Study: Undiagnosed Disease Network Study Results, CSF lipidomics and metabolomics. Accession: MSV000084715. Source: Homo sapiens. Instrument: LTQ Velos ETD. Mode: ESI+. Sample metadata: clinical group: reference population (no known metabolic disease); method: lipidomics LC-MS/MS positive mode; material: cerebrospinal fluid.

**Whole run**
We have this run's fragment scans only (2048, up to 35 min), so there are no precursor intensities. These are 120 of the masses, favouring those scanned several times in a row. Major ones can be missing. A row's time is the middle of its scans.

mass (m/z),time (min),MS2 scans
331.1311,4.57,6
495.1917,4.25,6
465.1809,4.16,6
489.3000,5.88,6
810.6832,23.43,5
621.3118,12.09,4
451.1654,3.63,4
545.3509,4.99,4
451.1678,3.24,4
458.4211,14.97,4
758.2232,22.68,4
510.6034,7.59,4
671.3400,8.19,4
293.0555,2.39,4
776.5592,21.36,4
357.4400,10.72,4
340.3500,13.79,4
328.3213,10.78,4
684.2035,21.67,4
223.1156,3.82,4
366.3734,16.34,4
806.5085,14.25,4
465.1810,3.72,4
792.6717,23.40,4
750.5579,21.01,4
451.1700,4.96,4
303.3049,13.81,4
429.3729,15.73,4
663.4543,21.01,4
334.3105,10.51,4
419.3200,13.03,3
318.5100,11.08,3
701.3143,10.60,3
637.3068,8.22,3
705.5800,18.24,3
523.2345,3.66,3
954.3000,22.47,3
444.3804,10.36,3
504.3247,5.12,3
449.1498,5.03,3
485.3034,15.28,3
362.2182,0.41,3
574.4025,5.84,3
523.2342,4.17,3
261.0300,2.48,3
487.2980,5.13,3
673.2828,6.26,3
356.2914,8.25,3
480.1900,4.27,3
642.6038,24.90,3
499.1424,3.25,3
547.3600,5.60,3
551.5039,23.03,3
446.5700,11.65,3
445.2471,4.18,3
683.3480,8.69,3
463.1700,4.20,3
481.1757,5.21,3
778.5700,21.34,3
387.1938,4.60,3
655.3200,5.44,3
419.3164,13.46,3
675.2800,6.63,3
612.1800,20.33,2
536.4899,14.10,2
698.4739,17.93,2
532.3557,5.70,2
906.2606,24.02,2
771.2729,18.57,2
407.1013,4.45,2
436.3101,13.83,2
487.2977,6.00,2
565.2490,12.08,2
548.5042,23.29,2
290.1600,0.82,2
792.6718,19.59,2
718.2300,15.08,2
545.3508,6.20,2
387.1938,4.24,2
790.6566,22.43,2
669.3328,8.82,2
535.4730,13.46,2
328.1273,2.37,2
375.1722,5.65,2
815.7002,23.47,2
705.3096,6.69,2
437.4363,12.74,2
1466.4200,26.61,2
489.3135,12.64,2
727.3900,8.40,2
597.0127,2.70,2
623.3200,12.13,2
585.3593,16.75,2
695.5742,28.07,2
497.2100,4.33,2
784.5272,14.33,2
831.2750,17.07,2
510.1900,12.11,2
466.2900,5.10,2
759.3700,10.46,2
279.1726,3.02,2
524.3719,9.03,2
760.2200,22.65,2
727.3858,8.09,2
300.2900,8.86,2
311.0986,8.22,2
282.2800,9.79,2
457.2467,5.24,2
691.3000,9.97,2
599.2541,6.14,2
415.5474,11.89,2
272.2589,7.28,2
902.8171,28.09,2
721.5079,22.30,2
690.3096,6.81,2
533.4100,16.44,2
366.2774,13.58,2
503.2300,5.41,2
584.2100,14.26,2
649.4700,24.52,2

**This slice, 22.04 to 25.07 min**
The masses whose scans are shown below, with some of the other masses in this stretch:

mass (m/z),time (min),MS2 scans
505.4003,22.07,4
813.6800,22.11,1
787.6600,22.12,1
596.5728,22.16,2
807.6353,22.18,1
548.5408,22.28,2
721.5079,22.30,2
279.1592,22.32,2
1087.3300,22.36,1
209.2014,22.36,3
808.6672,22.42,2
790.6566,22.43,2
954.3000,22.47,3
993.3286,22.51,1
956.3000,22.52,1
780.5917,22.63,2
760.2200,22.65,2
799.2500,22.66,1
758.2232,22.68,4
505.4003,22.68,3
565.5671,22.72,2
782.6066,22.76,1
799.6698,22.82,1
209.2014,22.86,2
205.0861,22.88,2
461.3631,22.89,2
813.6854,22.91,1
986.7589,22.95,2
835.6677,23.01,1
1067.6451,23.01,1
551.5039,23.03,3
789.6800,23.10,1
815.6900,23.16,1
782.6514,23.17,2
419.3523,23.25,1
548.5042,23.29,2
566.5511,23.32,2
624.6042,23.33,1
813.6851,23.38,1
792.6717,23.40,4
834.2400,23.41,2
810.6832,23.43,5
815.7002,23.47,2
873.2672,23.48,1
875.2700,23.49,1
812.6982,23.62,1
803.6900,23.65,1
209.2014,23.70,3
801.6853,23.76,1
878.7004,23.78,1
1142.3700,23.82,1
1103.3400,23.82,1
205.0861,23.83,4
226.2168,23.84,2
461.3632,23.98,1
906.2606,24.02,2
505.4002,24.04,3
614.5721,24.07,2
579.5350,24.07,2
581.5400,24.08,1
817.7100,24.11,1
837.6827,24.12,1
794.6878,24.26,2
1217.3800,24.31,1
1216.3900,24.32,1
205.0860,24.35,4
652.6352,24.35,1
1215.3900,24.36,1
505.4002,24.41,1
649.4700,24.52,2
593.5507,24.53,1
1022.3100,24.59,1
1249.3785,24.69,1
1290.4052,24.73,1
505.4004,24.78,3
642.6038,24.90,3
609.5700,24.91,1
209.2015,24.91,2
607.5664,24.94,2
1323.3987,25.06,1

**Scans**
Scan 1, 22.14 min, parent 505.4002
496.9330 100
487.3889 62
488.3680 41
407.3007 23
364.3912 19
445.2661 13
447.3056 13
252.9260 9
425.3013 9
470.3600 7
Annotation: Ion formula probably C30H53N2O4+.

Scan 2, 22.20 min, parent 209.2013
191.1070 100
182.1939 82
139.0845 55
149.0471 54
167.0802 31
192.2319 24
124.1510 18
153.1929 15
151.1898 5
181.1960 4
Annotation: The ion is C13H25N2+. A better scan would help confirm this.

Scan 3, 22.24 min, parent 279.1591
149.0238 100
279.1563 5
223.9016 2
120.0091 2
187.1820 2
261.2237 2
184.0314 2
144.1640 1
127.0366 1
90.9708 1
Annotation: Likely formula C16H22O4 ([M+H]+, ion C16H23O4+). (p = 0.85).
Peak assignments:
  149.0238: C8H5O3+

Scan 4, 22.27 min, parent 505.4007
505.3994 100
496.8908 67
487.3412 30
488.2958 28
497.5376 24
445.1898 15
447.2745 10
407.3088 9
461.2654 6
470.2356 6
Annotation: Ion formula probably C30H53N2O4+. A better scan would help confirm this. Some main peaks are unassigned, so the spectrum may be mixed.

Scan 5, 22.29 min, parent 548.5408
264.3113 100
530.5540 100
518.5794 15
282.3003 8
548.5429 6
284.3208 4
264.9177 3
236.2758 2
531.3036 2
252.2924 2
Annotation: The ion is C36H70NO2+. A better scan would help confirm this. Some main peaks are unassigned, so the spectrum may be mixed.

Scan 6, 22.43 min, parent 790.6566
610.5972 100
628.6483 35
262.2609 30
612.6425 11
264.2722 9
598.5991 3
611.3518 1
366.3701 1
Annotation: The ion is C48H88NO7+.

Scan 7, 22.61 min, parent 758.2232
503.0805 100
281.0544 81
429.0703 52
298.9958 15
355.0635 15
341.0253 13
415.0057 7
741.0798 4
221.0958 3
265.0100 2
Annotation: Reads as siloxane background ion. A better scan would help confirm this. (p = 0.93)

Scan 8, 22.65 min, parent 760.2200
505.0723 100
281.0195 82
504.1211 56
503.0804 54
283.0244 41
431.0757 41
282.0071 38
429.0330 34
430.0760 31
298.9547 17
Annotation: Reads as siloxane background ion. A better scan would help confirm this. (p = 0.93)

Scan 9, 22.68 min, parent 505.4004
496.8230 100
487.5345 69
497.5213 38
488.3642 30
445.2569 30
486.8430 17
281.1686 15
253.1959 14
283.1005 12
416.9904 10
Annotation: Ion formula probably C30H53N2O4+. A better scan would help confirm this.

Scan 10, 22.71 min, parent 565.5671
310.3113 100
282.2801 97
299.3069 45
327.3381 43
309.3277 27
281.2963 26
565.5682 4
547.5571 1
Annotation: Likely N-[2-(hexadecanoylamino)ethyl]octadecanamide, CCCCCCCCCCCCCCCCCC(=O)NCCNC(=O)CCCCCCCCCCCCCCC or a close isomer (C36H72N2O2, [M+H]+). (p = 0.73).
Peak assignments:
  565.5682: precursor
  327.3381: C20H43N2O+
  310.3113: C20H40NO+
  309.3277: C20H41N2+
  299.3069: C18H39N2O+
  282.2801: C18H36NO+
  281.2963: C18H37N2+

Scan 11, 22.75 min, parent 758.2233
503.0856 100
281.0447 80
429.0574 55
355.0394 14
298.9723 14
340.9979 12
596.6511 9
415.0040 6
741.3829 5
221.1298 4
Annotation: Reads as siloxane background ion. A better scan would help confirm this. (p = 0.92)

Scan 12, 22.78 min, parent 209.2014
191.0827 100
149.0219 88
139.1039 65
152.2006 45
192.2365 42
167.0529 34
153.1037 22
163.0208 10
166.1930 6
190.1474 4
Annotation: The ion is C13H25N2+. A better scan would help confirm this.

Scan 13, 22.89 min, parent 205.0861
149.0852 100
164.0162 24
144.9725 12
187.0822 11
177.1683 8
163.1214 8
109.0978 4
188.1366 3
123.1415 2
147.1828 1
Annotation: Ion formula probably C12H13O3+. A better scan would help confirm this. Some main peaks are unassigned, so the spectrum may be mixed.

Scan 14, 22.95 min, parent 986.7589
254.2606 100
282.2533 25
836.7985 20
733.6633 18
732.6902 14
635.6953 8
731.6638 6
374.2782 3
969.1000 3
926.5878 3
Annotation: A weak lead: PA 56:8, C59H101O8P, [M+NH4]+. (p = 0.51).
Peak assignments:
  836.7985: C57H104O3+•
  733.6633: C47H90O3P+
  732.6902: C47H90NO4+

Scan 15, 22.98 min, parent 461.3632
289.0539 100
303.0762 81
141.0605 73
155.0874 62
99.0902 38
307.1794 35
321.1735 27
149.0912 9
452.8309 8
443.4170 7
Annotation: The ion is C29H49O4+. A better scan would help confirm this. Some main peaks are unassigned, so the spectrum may be mixed.

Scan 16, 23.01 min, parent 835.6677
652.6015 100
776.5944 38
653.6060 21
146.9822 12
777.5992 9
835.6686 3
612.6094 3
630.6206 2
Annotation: [M+Na]+ of SM 42:2;O2, C47H93N2O6P. (p = 0.93).
Peak assignments:
  835.6686: precursor
  776.5944: C44H84NNaO6P+ (loss of C3H9N)
  146.9822: C2H5NaO4P+

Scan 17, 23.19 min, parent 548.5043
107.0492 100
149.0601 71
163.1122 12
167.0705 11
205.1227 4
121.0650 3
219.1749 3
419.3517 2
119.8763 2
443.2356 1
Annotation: Likely Irganox 1076, CCCCCCCCCCCCCCCCCCOC(=O)CCc1cc(C(C)(C)C)c(O)c(C(C)(C)C)c1 or a close isomer (C35H62O3, [M+NH4]+). (p = 0.81).
Peak assignments:
  167.0705: C9H11O3+
  163.1122: C11H15O+
  149.0601: C9H9O2+
  107.0492: C7H7O+

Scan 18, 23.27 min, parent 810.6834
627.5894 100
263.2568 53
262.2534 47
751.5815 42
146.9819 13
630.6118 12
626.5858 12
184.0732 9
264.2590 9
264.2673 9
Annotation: The ion is C48H92NO8+.

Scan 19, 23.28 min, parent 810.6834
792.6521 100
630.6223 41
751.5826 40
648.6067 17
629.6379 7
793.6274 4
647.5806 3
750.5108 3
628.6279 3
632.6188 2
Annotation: Probably HexCer 42:2;O2, C48H91NO8, as [M+H]+. (p = 0.77).
Peak assignments:
  792.6521: C48H88O8+•
  630.6223: C42H80NO2+

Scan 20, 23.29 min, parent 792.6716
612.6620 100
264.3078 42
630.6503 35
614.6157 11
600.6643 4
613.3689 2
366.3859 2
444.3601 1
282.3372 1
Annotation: The ion is C48H90NO7+. A better scan would help confirm this.

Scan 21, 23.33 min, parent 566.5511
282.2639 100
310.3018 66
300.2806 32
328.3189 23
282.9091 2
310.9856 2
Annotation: Ion formula probably C36H72NO3+. A better scan would help confirm this. Some main peaks are unassigned, so the spectrum may be mixed.

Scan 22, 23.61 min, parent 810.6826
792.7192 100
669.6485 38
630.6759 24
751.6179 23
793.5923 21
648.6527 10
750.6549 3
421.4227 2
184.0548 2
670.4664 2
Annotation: Ion formula probably C48H92NO8+. A better scan would help confirm this. Some main peaks are unassigned, so the spectrum may be mixed.

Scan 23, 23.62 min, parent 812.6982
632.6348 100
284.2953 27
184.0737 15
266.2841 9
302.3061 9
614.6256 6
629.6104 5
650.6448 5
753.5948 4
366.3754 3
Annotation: A weak lead: HexCer 42:1;O2, C48H93NO8, [M+H]+. (p = 0.62).
Peak assignments:
  650.6448: C42H84NO3+
  632.6348: C42H82NO2+
  629.6104: C39H81O5+
  614.6256: C42H80NO+
  302.3061: C18H40NO2+
  284.2953: C18H38NO+
  266.2841: C18H36N+

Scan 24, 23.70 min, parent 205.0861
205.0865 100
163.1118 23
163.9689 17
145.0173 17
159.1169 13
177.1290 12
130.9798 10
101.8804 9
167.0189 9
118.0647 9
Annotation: Ion formula probably C12H13O3+. A better scan would help confirm this.

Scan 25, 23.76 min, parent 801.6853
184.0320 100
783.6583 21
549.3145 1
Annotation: A weak lead: SM 41:1;O2, C46H93N2O6P, [M+H]+. (p = 0.54)

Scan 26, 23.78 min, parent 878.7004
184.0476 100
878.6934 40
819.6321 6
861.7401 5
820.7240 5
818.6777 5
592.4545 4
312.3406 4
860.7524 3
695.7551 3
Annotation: Ion formula probably C52H97NO7P+. A better scan would help confirm this. Some main peaks are unassigned, so the spectrum may be mixed.

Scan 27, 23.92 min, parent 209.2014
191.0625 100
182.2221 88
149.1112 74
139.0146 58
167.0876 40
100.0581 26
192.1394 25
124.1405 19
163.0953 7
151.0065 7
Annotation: The ion is C13H25N2+. A better scan would help confirm this.

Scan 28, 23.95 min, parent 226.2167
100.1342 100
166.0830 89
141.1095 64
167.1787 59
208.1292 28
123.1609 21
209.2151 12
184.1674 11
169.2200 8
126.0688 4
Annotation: The ion is C14H28NO+. A better scan would help confirm this. Some main peaks are unassigned, so the spectrum may be mixed.

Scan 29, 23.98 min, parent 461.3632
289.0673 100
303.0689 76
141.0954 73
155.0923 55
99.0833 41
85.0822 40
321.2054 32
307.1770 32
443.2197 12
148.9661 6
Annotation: The ion is C29H49O4+. A better scan would help confirm this. Some main peaks are unassigned, so the spectrum may be mixed.

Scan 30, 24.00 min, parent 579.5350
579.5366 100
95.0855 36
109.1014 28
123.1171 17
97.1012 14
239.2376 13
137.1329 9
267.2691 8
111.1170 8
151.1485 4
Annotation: Ion formula probably C37H71O4+.
Peak assignments:
  579.5366: precursor
  267.2691: C18H35O+
  239.2376: C16H31O+
  151.1485: C11H19+
  137.1329: C10H17+
  123.1171: C9H15+
  111.1170: C8H15+
  109.1014: C8H13+
  97.1012: C7H13+
  95.0855: C7H11+

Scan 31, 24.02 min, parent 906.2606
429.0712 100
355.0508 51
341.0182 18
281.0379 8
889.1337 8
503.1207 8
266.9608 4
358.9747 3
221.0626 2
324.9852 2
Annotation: Reads as siloxane background ion. A better scan would help confirm this. (p = 0.93)

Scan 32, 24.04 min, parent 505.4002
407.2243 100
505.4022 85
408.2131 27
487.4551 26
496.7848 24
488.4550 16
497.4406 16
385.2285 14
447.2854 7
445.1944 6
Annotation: Ion formula probably C30H53N2O4+. A better scan would help confirm this. Some main peaks are unassigned, so the spectrum may be mixed.

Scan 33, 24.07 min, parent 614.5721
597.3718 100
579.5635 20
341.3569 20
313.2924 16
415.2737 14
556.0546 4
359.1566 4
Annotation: Ion formula probably C37H76NO5+. A better scan would help confirm this.

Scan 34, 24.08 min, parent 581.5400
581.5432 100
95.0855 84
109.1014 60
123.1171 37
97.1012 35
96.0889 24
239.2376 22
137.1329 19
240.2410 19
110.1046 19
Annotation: Low-mass fragments fit 137.1329 C10H17+, 123.1171 C9H15+, 109.1014 C8H13+, 97.1012 C7H13+, 95.0855 C7H11+. Formula candidates: C39H69N2O+, score 0.14.

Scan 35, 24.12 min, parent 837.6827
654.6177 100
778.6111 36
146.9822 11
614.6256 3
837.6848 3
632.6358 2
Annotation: Probably SM 42:1;O2, C47H95N2O6P, as [M+Na]+. (p = 0.83).
Peak assignments:
  837.6848: precursor
  778.6111: C44H86NNaO6P+ (loss of C3H9N)
  146.9822: C2H5NaO4P+

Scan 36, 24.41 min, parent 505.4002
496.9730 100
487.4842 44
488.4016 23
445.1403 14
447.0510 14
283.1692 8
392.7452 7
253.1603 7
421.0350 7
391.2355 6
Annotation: Ion formula probably C30H53N2O4+. A better scan would help confirm this. Some main peaks are unassigned, so the spectrum may be mixed.

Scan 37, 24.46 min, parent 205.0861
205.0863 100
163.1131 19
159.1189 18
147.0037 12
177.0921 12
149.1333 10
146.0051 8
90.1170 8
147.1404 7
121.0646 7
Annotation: Ion formula probably C12H13O3+. A better scan would help confirm this.

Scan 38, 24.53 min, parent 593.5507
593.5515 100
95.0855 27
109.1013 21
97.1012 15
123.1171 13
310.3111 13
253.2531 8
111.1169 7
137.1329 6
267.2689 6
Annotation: Ion formula probably C38H73O4+.
Peak assignments:
  593.5515: precursor
  267.2689: C18H35O+
  253.2531: C17H33O+
  137.1329: C10H17+
  123.1171: C9H15+
  111.1169: C8H15+
  109.1013: C8H13+
  97.1012: C7H13+
  95.0855: C7H11+

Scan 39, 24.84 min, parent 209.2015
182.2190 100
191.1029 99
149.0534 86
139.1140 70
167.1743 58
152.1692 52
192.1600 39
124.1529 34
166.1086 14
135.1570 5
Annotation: The ion is C13H25N2+. A better scan would help confirm this. Some main peaks are unassigned, so the spectrum may be mixed.

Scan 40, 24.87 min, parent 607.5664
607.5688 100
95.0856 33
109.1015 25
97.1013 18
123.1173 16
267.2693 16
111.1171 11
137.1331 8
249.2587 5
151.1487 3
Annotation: The ion is C39H75O4+. (p = 1.00). Class: Glycerolipids.
Peak assignments:
  607.5688: precursor
  267.2693: C18H35O+
  249.2587: C18H33+
  151.1487: C11H19+
  137.1331: C10H17+
  123.1173: C9H15+
  111.1171: C8H15+
  109.1015: C8H13+
  97.1013: C7H13+
  95.0856: C7H11+

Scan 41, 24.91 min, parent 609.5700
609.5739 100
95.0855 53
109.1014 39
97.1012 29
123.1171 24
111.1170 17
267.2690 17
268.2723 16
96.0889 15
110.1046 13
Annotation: Low-mass fragments fit 123.1171 C9H15+, 111.1170 C8H15+, 109.1014 C8H13+, 97.1012 C7H13+, 95.0855 C7H11+. Formula candidates: C41H73N2O+, score 0.12.

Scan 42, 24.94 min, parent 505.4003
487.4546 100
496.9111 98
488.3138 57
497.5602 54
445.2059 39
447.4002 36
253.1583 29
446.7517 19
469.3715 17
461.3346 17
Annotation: Ion formula probably C30H53N2O4+. A better scan would help confirm this. Some main peaks are unassigned, so the spectrum may be mixed.

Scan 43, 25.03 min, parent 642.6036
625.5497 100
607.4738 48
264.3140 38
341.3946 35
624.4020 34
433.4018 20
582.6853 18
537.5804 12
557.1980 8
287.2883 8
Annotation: Ion formula probably C39H80NO5+.

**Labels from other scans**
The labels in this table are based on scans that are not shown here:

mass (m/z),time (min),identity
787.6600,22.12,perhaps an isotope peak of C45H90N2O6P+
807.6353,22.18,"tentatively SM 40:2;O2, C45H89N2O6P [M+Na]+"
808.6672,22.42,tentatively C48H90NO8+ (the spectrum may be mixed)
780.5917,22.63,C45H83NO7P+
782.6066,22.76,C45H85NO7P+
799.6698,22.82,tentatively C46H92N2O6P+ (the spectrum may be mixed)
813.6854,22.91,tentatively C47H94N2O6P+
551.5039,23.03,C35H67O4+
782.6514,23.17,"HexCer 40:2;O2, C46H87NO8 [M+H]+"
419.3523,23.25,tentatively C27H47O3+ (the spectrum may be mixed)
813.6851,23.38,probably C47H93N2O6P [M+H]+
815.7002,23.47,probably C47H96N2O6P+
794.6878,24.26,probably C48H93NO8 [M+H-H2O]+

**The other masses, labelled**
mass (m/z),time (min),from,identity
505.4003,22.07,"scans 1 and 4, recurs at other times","tentatively C30H53N2O4+ (perhaps background, or a peak's tail)"
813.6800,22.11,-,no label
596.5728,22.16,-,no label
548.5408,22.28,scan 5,probably C36H70NO2+ (the spectrum may be mixed)
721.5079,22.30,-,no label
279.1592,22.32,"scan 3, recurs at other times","probably C16H22O4 [M+H]+ (perhaps background, or a peak's tail)"
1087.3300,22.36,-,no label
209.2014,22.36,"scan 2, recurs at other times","probably C13H25N2+ (perhaps background, or a peak's tail)"
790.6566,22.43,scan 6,probably C48H88NO7+
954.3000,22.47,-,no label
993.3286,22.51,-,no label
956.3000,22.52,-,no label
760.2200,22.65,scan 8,probably a siloxane background ion
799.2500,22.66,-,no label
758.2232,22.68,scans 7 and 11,probably a siloxane background ion
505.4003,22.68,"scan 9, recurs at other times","tentatively C30H53N2O4+ (perhaps background, or a peak's tail)"
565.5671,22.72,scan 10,"likely N-[2-(hexadecanoylamino)ethyl]octadecanamide or an isomer, C36H72N2O2 [M+H]+, usually a lab contaminant"
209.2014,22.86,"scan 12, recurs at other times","probably C13H25N2+ (perhaps background, or a peak's tail)"
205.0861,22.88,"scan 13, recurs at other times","tentatively C12H13O3+ (the spectrum may be mixed) (perhaps background, or a peak's tail)"
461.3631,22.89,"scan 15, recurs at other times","probably C29H49O4+ (the spectrum may be mixed) (perhaps background, or a peak's tail)"
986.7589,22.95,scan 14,"tentatively PA 56:8, C59H101O8P [M+NH4]+"
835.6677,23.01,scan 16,"SM 42:2;O2, C47H93N2O6P [M+Na]+"
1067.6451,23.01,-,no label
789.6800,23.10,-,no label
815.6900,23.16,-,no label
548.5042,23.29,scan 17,"likely Irganox 1076 or an isomer, C35H62O3 [M+NH4]+, usually a lab contaminant"
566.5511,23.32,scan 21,tentatively C36H72NO3+ (the spectrum may be mixed)
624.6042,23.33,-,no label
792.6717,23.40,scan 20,probably C48H90NO7+
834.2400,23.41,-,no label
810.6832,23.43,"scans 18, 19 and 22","likely HexCer 42:2;O2, C48H91NO8 [M+H]+"
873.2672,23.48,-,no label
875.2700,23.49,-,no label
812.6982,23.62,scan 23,"tentatively HexCer 42:1;O2, C48H93NO8 [M+H]+"
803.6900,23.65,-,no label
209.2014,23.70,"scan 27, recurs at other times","probably C13H25N2+ (perhaps background, or a peak's tail)"
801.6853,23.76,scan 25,"tentatively SM 41:1;O2, C46H93N2O6P [M+H]+"
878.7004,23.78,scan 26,tentatively C52H97NO7P+ (the spectrum may be mixed)
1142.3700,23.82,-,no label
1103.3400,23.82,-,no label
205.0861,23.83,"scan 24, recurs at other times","tentatively C12H13O3+ (perhaps background, or a peak's tail)"
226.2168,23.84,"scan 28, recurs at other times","probably C14H28NO+ (the spectrum may be mixed) (perhaps background, or a peak's tail)"
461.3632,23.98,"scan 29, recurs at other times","probably C29H49O4+ (the spectrum may be mixed) (perhaps background, or a peak's tail)"
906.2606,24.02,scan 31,probably a siloxane background ion
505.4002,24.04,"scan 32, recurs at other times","tentatively C30H53N2O4+ (the spectrum may be mixed) (perhaps background, or a peak's tail)"
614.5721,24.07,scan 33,tentatively C37H76NO5+
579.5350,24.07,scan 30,tentatively C37H71O4+
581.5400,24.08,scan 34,no label
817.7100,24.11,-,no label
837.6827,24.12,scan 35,"likely SM 42:1;O2, C47H95N2O6P [M+Na]+"
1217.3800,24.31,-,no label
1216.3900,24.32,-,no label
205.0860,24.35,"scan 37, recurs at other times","tentatively C12H13O3+ (perhaps background, or a peak's tail)"
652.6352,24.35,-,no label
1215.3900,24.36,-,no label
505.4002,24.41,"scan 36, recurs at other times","tentatively C30H53N2O4+ (the spectrum may be mixed) (perhaps background, or a peak's tail)"
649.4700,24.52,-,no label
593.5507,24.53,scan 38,tentatively C38H73O4+
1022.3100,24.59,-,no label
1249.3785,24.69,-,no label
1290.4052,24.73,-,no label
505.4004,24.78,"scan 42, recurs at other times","tentatively C30H53N2O4+ (the spectrum may be mixed) (perhaps background, or a peak's tail)"
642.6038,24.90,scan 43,tentatively C39H80NO5+
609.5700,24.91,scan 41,no label
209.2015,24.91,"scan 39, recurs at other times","probably C13H25N2+ (the spectrum may be mixed) (perhaps background, or a peak's tail)"
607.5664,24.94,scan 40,C39H75O4+
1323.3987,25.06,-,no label